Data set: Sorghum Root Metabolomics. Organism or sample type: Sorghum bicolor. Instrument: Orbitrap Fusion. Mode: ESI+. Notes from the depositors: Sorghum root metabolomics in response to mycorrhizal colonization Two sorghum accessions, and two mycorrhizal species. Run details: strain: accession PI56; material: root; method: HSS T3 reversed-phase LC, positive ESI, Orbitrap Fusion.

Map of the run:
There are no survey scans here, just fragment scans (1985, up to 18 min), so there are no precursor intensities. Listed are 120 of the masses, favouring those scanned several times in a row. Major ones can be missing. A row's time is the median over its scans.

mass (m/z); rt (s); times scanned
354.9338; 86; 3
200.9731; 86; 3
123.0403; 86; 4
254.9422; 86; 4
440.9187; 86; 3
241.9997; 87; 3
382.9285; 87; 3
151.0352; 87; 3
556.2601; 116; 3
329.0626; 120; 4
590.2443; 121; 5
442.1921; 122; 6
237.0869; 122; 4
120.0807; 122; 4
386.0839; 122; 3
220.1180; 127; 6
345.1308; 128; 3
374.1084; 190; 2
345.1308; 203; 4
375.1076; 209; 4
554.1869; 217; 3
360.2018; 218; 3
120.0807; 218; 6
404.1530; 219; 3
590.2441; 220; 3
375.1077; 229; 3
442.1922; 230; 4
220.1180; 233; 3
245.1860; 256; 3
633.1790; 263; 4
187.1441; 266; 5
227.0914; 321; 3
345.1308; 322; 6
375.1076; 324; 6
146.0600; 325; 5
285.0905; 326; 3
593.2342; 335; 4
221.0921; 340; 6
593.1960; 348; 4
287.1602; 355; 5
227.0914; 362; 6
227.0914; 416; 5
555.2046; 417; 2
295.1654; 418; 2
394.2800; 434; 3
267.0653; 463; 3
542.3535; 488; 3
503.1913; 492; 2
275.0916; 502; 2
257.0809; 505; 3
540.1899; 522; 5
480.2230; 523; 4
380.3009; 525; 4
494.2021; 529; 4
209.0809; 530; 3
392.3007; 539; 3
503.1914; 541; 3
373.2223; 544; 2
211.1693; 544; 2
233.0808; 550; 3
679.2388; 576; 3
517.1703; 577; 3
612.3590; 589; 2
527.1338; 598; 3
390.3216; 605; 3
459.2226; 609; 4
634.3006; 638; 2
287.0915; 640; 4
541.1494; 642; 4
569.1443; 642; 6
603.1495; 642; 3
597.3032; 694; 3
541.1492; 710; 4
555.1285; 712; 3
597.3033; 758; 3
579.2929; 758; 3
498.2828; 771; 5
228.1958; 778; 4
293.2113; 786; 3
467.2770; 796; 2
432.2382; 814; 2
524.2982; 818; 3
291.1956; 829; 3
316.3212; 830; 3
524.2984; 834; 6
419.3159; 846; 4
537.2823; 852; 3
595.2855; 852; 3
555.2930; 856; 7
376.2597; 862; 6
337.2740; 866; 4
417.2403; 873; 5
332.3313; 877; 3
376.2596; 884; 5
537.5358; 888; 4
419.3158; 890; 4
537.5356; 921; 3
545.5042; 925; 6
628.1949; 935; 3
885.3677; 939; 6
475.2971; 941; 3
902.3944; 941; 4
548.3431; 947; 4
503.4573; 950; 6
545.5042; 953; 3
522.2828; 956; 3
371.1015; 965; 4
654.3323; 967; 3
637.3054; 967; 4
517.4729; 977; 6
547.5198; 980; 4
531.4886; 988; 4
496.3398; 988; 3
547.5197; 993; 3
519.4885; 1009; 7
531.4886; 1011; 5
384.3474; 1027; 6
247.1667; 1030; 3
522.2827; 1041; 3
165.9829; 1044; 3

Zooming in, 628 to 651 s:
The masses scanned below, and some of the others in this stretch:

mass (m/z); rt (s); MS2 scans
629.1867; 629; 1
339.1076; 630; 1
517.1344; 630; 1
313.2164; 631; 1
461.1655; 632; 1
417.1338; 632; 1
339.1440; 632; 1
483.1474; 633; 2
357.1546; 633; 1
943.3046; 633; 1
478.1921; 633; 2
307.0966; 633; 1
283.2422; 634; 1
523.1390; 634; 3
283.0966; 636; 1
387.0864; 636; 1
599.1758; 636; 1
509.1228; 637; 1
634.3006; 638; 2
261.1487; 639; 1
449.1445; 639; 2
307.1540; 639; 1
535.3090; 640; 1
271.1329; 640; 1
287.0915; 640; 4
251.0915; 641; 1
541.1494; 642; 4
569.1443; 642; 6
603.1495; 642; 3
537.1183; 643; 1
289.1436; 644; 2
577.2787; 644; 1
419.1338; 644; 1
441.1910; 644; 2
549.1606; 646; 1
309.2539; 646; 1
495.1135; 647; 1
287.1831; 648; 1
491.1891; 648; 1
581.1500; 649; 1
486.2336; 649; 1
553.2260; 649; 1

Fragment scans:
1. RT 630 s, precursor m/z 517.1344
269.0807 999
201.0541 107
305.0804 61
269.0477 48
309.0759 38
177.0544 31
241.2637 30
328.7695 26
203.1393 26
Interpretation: Likely 6'-Malonyl Ononin, COc1ccc(-c2coc3cc(OC4OC(COC(=O)CC(=O)O)C(O)C(O)C4O)ccc3c2=O)cc1 or a close isomer (C25H24O12, [M+H]+). Estimated probability 0.86. Class: Isoflavonoids.
Peak formulas, by exact mass:
  201.0541 = C12H9O3+
  269.0807 = C16H13O4+
  305.0804 = C19H13O4+
Structure candidates for C25H24O12 [M+H]+, most likely first:
  34% 6'-Malonyl Ononin, COc1ccc(-c2coc3cc(OC4OC(COC(=O)CC(=O)O)C(O)C(O)C4O)ccc3c2=O)cc1
  3% Cc1ccc(-c2coc3cc(OC4OC(COC(=O)CC(=O)O)C(O)C(O)C4O)cc(O)c3c2=O)cc1
  63% other

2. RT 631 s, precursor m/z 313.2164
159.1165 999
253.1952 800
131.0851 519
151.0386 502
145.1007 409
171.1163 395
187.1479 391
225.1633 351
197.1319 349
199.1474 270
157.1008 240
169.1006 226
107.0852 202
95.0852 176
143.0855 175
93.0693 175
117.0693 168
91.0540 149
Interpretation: The ion is C21H29O2+. Estimated probability 1.00.
Peak formulas, by exact mass:
  91.0540 = C7H7+
  93.0693 = C7H9+
  95.0852 = C7H11+
  107.0852 = C8H11+
  117.0693 = C9H9+
  131.0851 = C10H11+
  143.0855 = C11H11+
  145.1007 = C11H13+
  157.1008 = C12H13+
  159.1165 = C12H15+
  169.1006 = C13H13+
  171.1163 = C13H15+
  187.1479 = C14H19+
  197.1319 = C15H17+
  199.1474 = C15H19+
  225.1633 = C17H21+
  253.1952 = C19H25+

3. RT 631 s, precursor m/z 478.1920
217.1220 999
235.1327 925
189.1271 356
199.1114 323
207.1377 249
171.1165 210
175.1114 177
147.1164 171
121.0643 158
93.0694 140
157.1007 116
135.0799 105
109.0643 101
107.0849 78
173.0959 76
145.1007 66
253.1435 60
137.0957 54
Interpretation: Tentative composition C20H32NO12+. Estimated probability 0.73.
Peak formulas, by exact mass:
  93.0694 = C7H9+
  107.0849 = C8H11+
  109.0643 = C7H9O+
  121.0643 = C8H9O+
  135.0799 = C9H11O+
  137.0957 = C9H13O+
  145.1007 = C11H13+
  147.1164 = C11H15+
  157.1007 = C12H13+
  171.1165 = C13H15+
  173.0959 = C12H13O+
  175.1114 = C12H15O+
  189.1271 = C13H17O+
  199.1114 = C14H15O+
  207.1377 = C13H19O2+
  217.1220 = C14H17O2+
  235.1327 = C14H19O3+
  253.1435 = C14H21O4+

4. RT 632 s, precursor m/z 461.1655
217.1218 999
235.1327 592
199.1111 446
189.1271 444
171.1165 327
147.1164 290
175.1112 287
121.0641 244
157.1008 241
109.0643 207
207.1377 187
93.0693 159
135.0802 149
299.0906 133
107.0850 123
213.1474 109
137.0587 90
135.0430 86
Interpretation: Tentative composition C20H29O12+. This ion alone may not settle the call. Estimated probability 0.72.
Peak formulas, by exact mass:
  93.0693 = C7H9+
  107.0850 = C8H11+
  109.0643 = C7H9O+
  121.0641 = C8H9O+
  135.0430 = C8H7O2+
  135.0802 = C9H11O+
  137.0587 = C8H9O2+
  147.1164 = C11H15+
  157.1008 = C12H13+
  171.1165 = C13H15+
  175.1112 = C12H15O+
  189.1271 = C13H17O+
  199.1111 = C14H15O+
  207.1377 = C13H19O2+
  213.1474 = C12H21O3+
  217.1218 = C14H17O2+
  235.1327 = C14H19O3+
  299.0906 = C17H15O5+

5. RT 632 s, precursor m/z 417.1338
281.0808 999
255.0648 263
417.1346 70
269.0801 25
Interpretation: Candidate ion formulas, none certain: C25H21O6+, score 0.71. If C25H21O6+: assigned product ions: 281.0808 C17H13O4+, 255.0648 C15H11O4+. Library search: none.

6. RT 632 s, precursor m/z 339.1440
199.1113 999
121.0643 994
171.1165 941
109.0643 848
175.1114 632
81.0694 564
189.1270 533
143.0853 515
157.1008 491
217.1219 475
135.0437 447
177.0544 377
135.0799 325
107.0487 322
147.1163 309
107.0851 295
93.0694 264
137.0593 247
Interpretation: Ion C17H23O7+, likely [M+H]+ of C17H22O7; structure open. Estimated probability 0.85.
Peak formulas, by exact mass:
  81.0694 = C6H9+
  93.0694 = C7H9+
  107.0487 = C7H7O+
  107.0851 = C8H11+
  109.0643 = C7H9O+
  121.0643 = C8H9O+
  135.0437 = C8H7O2+
  135.0799 = C9H11O+
  137.0593 = C8H9O2+
  143.0853 = C11H11+
  147.1163 = C11H15+
  157.1008 = C12H13+
  171.1165 = C13H15+
  175.1114 = C12H15O+
  177.0544 = C10H9O3+
  189.1270 = C13H17O+
  199.1113 = C14H15O+
  217.1219 = C14H17O2+

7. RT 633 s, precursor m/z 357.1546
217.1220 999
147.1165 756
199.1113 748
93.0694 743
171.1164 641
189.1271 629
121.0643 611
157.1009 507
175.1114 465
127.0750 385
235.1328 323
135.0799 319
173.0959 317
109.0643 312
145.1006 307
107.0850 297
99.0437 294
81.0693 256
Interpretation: Ion C17H25O8+, likely [M+H]+ of C17H24O8; structure open. Estimated probability 0.81.
Peak formulas, by exact mass:
  81.0693 = C6H9+
  93.0694 = C7H9+
  99.0437 = C5H7O2+
  107.0850 = C8H11+
  109.0643 = C7H9O+
  121.0643 = C8H9O+
  127.0750 = C7H11O2+
  135.0799 = C9H11O+
  145.1006 = C11H13+
  147.1165 = C11H15+
  157.1009 = C12H13+
  171.1164 = C13H15+
  173.0959 = C12H13O+
  175.1114 = C12H15O+
  189.1271 = C13H17O+
  199.1113 = C14H15O+
  217.1220 = C14H17O2+
  235.1328 = C14H19O3+

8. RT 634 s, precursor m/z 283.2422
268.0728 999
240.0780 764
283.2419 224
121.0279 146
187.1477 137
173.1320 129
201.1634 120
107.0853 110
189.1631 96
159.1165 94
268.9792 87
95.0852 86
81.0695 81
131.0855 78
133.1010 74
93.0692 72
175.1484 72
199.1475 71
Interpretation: Tentative composition C21H31+. A better scan would help confirm this.

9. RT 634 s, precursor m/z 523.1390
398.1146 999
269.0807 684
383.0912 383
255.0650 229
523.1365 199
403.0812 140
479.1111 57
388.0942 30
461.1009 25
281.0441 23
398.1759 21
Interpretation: Tentative composition C31H23O8+. This ion alone may not settle the call. Estimated probability 0.58.
Peak formulas, by exact mass:
  255.0650 = C15H11O4+
  269.0807 = C16H13O4+
  383.0912 = C24H15O5+
  398.1146 = C25H18O5+•
  403.0812 = C23H15O7+
  479.1111 = C29H19O7+
  523.1365 = C31H23O8+ (precursor)

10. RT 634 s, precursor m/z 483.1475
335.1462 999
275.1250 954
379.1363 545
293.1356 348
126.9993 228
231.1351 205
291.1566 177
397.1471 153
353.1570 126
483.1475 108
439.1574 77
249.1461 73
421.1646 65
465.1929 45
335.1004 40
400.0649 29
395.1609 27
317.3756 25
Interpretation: Ion C20H28NaO12+, likely [M+Na]+ of C20H28O12; structure open. Estimated probability 0.98.
Peak formulas, by exact mass:
  126.9993 = C3H4NaO4+
  231.1351 = C13H20NaO2+
  249.1461 = C13H22NaO3+
  275.1250 = C14H20NaO4+
  291.1566 = C15H24NaO4+
  293.1356 = C14H22NaO5+
  335.1462 = C16H24NaO6+
  353.1570 = C16H26NaO7+
  379.1363 = C17H24NaO8+
  397.1471 = C19H25O9+
  439.1574 = C19H28NaO10+
  483.1475 = C20H28NaO12+ (precursor)

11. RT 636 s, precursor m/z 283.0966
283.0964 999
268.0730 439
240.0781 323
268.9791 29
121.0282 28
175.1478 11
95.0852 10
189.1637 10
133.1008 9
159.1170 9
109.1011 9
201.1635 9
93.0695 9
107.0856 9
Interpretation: Ion C17H15O4+, likely [M+H]+ of C17H14O4; structure open. Estimated probability 0.97. Class: Flavonoids.
Peak formulas, by exact mass:
  121.0282 = C7H5O2+
  240.0781 = C15H12O3+•
  268.0730 = C16H12O4+•
  283.0964 = C17H15O4+ (precursor)

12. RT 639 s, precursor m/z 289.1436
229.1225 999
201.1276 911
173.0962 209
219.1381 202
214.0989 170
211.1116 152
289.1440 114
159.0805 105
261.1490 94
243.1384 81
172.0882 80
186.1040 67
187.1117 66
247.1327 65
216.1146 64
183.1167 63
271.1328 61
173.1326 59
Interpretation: The ion is C17H21O4+. Estimated probability 1.00.
Peak formulas, by exact mass:
  159.0805 = C11H11O+
  173.0962 = C12H13O+
  173.1326 = C13H17+
  183.1167 = C14H15+
  187.1117 = C13H15O+
  201.1276 = C14H17O+
  211.1116 = C15H15O+
  214.0989 = C14H14O2+•
  219.1381 = C14H19O2+
  229.1225 = C15H17O2+
  247.1327 = C15H19O3+
  271.1328 = C17H19O3+
  289.1440 = C17H21O4+ (precursor)

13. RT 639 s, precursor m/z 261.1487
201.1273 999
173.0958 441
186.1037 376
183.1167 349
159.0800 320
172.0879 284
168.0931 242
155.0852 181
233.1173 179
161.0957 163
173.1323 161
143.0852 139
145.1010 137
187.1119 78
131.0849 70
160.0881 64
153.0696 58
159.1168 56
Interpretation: Level 3: related to the [M+H-H2O]+ ion of 3-(2,2-dimethyl(2H-3,4,5,6-tetrahydropyran-4-yl))-3-(4-methylphenyl)propanoic acid, Cc1ccc(C(CC(=O)O)C2CCOC(C)(C)C2)cc1, with +O -CH2 (+1.9793 Da). Ion formula C16H21O3+. Treat the relationship as a lead only.
Peak formulas, by exact mass:
  131.0849 = C10H11+
  143.0852 = C11H11+
  145.1010 = C11H13+
  155.0852 = C12H11+
  159.0800 = C11H11O+
  159.1168 = C12H15+
  161.0957 = C11H13O+
  172.0879 = C12H12O+•
  173.0958 = C12H13O+
  173.1323 = C13H17+
  183.1167 = C14H15+
  186.1037 = C13H14O+•
  187.1119 = C13H15O+
  201.1273 = C14H17O+

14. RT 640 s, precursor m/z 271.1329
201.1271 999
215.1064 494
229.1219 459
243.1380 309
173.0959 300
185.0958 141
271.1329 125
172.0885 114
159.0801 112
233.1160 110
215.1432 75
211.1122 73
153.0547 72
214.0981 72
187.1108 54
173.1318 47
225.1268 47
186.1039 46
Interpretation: The ion is C17H19O3+. Estimated probability 0.99.
Peak formulas, by exact mass:
  153.0547 = C8H9O3+
  159.0801 = C11H11O+
  172.0885 = C12H12O+•
  173.0959 = C12H13O+
  173.1318 = C13H17+
  185.0958 = C13H13O+
  187.1108 = C13H15O+
  201.1271 = C14H17O+
  215.1064 = C14H15O2+
  215.1432 = C15H19O+
  225.1268 = C16H17O+
  229.1219 = C15H17O2+
  233.1160 = C14H17O3+
  243.1380 = C16H19O2+
  271.1329 = C17H19O3+ (precursor)

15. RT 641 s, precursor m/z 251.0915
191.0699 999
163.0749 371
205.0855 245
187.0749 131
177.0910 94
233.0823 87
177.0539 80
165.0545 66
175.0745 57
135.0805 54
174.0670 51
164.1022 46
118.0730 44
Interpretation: Ion C13H15O5+, likely [M+H]+ of C13H14O5; structure open. Estimated probability 0.85.
Peak formulas, by exact mass:
  135.0805 = C9H11O+
  163.0749 = C10H11O2+
  165.0545 = C9H9O3+
  175.0745 = C11H11O2+
  177.0539 = C10H9O3+
  177.0910 = C11H13O2+
  187.0749 = C12H11O2+
  191.0699 = C11H11O3+
  205.0855 = C12H13O3+

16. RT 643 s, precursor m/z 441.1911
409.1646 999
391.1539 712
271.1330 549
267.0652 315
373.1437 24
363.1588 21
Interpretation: Ion C25H29O7+, likely [M+H]+ of C25H28O7; structure open. Estimated probability 0.90.
Peak formulas, by exact mass:
  267.0652 = C16H11O4+
  271.1330 = C17H19O3+
  391.1539 = C24H23O5+
  409.1646 = C24H25O6+

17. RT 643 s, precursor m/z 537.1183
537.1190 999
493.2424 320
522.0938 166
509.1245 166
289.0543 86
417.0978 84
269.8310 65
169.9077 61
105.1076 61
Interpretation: Tentative composition C31H21O9+. A better scan would help confirm this.

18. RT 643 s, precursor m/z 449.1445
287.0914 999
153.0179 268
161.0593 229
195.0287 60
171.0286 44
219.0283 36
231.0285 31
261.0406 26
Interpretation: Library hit: Isosakuranin; C22H24O10; [M+H]+; COc1ccc(C2CC(=O)c3c(O)cc(OC4OC(CO)C(O)C(O)C4O)cc3O2)cc1. No standard was run, so an isomer is possible. Class: Phenylpropanoids and polyketides / Flavonoids.
Peak formulas, by exact mass:
  153.0179 = C7H5O4+
  161.0593 = C10H9O2+
  171.0286 = C7H7O5+
  287.0914 = C16H15O5+

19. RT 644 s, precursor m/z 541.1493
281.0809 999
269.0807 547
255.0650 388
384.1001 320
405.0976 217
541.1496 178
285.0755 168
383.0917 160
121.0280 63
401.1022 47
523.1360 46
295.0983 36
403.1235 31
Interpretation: Tentative composition C31H25O9+. A better scan would help confirm this. Estimated probability 0.74.
Peak formulas, by exact mass:
  121.0280 = C7H5O2+
  255.0650 = C15H11O4+
  269.0807 = C16H13O4+
  281.0809 = C17H13O4+
  285.0755 = C16H13O5+
  523.1360 = C31H23O8+
  541.1496 = C31H25O9+ (precursor)

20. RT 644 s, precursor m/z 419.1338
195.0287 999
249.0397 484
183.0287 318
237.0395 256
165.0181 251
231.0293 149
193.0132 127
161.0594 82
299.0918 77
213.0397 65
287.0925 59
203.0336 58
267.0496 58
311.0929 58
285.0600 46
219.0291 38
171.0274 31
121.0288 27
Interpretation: Ion C21H23O9+, likely [M+H]+ of C21H22O9; structure open. Estimated probability 0.84.
Peak formulas, by exact mass:
  161.0594 = C10H9O2+
  165.0181 = C8H5O4+
  183.0287 = C8H7O5+
  193.0132 = C9H5O5+
  195.0287 = C9H7O5+
  203.0336 = C11H7O4+
  213.0397 = C9H9O6+
  237.0395 = C11H9O6+
  267.0496 = C12H11O7+
  285.0600 = C12H13O8+

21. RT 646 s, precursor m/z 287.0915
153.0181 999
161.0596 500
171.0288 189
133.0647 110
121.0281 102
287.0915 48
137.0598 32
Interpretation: Level 2: isosakuranetin | C16H14O5 | [M+H]+ | Oc1cc(O)c2c(c1)OC(c1ccc(OC)cc1)CC2=O. Class: Phenylpropanoids and polyketides > Flavonoids.
Peak formulas, by exact mass:
  133.0647 = C9H9O+
  137.0598 = C8H9O2+
  153.0181 = C7H5O4+
  161.0596 = C10H9O2+
  171.0288 = C7H7O5+
  287.0915 = C16H15O5+ (precursor)

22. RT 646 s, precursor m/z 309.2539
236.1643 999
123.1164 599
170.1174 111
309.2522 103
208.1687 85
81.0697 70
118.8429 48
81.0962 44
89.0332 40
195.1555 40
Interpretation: Ion C18H33N2O2+, likely [M+H]+ of C18H32N2O2; structure open. Estimated probability 0.97.
Peak formulas, by exact mass:
  81.0697 = C6H9+
  123.1164 = C9H15+
  170.1174 = C9H16NO2+
  208.1687 = C13H22NO+
  236.1643 = C14H22NO2+
  309.2522 = C18H33N2O2+ (precursor)

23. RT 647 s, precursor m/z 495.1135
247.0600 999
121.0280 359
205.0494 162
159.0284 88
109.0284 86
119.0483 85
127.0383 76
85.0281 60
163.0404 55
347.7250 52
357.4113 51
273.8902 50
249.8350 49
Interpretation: Ion C22H23O13+, likely [M+H]+ of C22H22O13; structure open. Estimated probability 0.86.
Peak formulas, by exact mass:
  85.0281 = C4H5O2+
  109.0284 = C6H5O2+
  119.0483 = C8H7O+
  121.0280 = C7H5O2+
  127.0383 = C6H7O3+
  159.0284 = C6H7O5+
  205.0494 = C11H9O4+
  247.0600 = C13H11O5+

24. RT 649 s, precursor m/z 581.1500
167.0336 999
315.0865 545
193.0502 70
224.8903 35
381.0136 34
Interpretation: The ion is C26H29O15+. Estimated probability 0.96.
Peak formulas, by exact mass:
  167.0336 = C8H7O4+

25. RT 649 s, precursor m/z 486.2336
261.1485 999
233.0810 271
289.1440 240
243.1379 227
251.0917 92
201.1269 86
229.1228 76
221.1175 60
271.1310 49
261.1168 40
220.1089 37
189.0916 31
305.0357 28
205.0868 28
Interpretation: Ion C23H36NO10+, likely [M+NH4]+ of C23H32O10; structure open. Estimated probability 0.91.
Peak formulas, by exact mass:
  201.1269 = C14H17O+
  221.1175 = C13H17O3+
  233.0810 = C13H13O4+
  243.1379 = C16H19O2+
  251.0917 = C13H15O5+
  261.1485 = C16H21O3+

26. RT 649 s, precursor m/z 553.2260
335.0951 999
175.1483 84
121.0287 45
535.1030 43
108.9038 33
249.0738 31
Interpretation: Tentative composition C25H38NaO12+. This ion alone may not settle the call.

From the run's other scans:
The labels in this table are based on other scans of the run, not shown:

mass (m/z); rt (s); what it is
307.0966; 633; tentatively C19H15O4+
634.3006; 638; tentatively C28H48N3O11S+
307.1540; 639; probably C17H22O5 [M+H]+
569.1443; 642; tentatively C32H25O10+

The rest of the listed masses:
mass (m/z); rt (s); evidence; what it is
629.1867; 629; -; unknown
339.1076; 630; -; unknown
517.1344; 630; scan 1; likely 6'-Malonyl Ononin or an isomer, C25H24O12 [M+H]+
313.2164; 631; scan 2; C21H29O2+
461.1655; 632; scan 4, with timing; probably [M+H]+ of the molecule that gives 483.1474 (C20H28O12)
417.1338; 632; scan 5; unknown
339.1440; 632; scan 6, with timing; probably [M+H-H2O]+ of the molecule that gives 357.1546 (C17H24O8)
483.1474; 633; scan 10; probably C20H28O12 [M+Na]+
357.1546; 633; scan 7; probably C17H24O8 [M+H]+
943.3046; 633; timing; probably [2M+Na]+ of the molecule that gives 483.1474 (C20H28O12)
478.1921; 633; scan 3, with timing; probably [M+NH4]+ of the molecule that gives 483.1474 (C20H28O12)
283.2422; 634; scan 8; tentatively C21H31+
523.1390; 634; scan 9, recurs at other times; tentatively C31H23O8+ (perhaps background, or a peak's tail)
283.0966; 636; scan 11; probably C17H14O4 [M+H]+
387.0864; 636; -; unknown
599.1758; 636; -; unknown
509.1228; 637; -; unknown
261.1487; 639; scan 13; C16H21O3+
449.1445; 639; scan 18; putatively Isosakuranin or an isomer, C22H24O10 [M+H]+
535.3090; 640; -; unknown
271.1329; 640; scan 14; C17H19O3+
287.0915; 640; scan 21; putatively isosakuranetin, C16H14O5 [M+H]+
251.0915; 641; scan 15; probably C13H14O5 [M+H]+
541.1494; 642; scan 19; tentatively C31H25O9+
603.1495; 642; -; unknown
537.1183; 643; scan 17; tentatively C31H21O9+
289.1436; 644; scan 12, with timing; probably [M+H-H2O]+ of the molecule that gives 307.1540 (C17H22O5)
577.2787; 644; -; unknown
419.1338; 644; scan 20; probably C21H22O9 [M+H]+
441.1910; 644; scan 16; probably C25H28O7 [M+H]+
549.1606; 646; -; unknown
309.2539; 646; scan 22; probably C18H32N2O2 [M+H]+
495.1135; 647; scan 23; probably C22H22O13 [M+H]+
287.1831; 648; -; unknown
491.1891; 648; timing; probably [M+Na]+ of the molecule that gives 486.2336 (C23H32O10)
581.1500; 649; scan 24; C26H29O15+
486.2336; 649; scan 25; probably C23H32O10 [M+NH4]+
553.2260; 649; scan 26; tentatively C25H38NaO12+

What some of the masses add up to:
- At 633 s, 4 masses probably come from one molecule, C20H28O12: 483.1474 [M+Na]+, 461.1655 [M+H]+, 478.1921 [M+NH4]+ and 943.3046 [2M+Na]+.
- At 633 s, 2 masses probably come from one molecule, C17H24O8: 357.1546 [M+H]+ and 339.1440 [M+H-H2O]+.
- At 639 s, 2 masses probably come from one molecule, C17H22O5: 307.1540 [M+H]+ and 289.1436 [M+H-H2O]+.
- At 649 s, 2 masses probably come from one molecule, C23H32O10: 486.2336 [M+NH4]+ and 491.1891 [M+Na]+.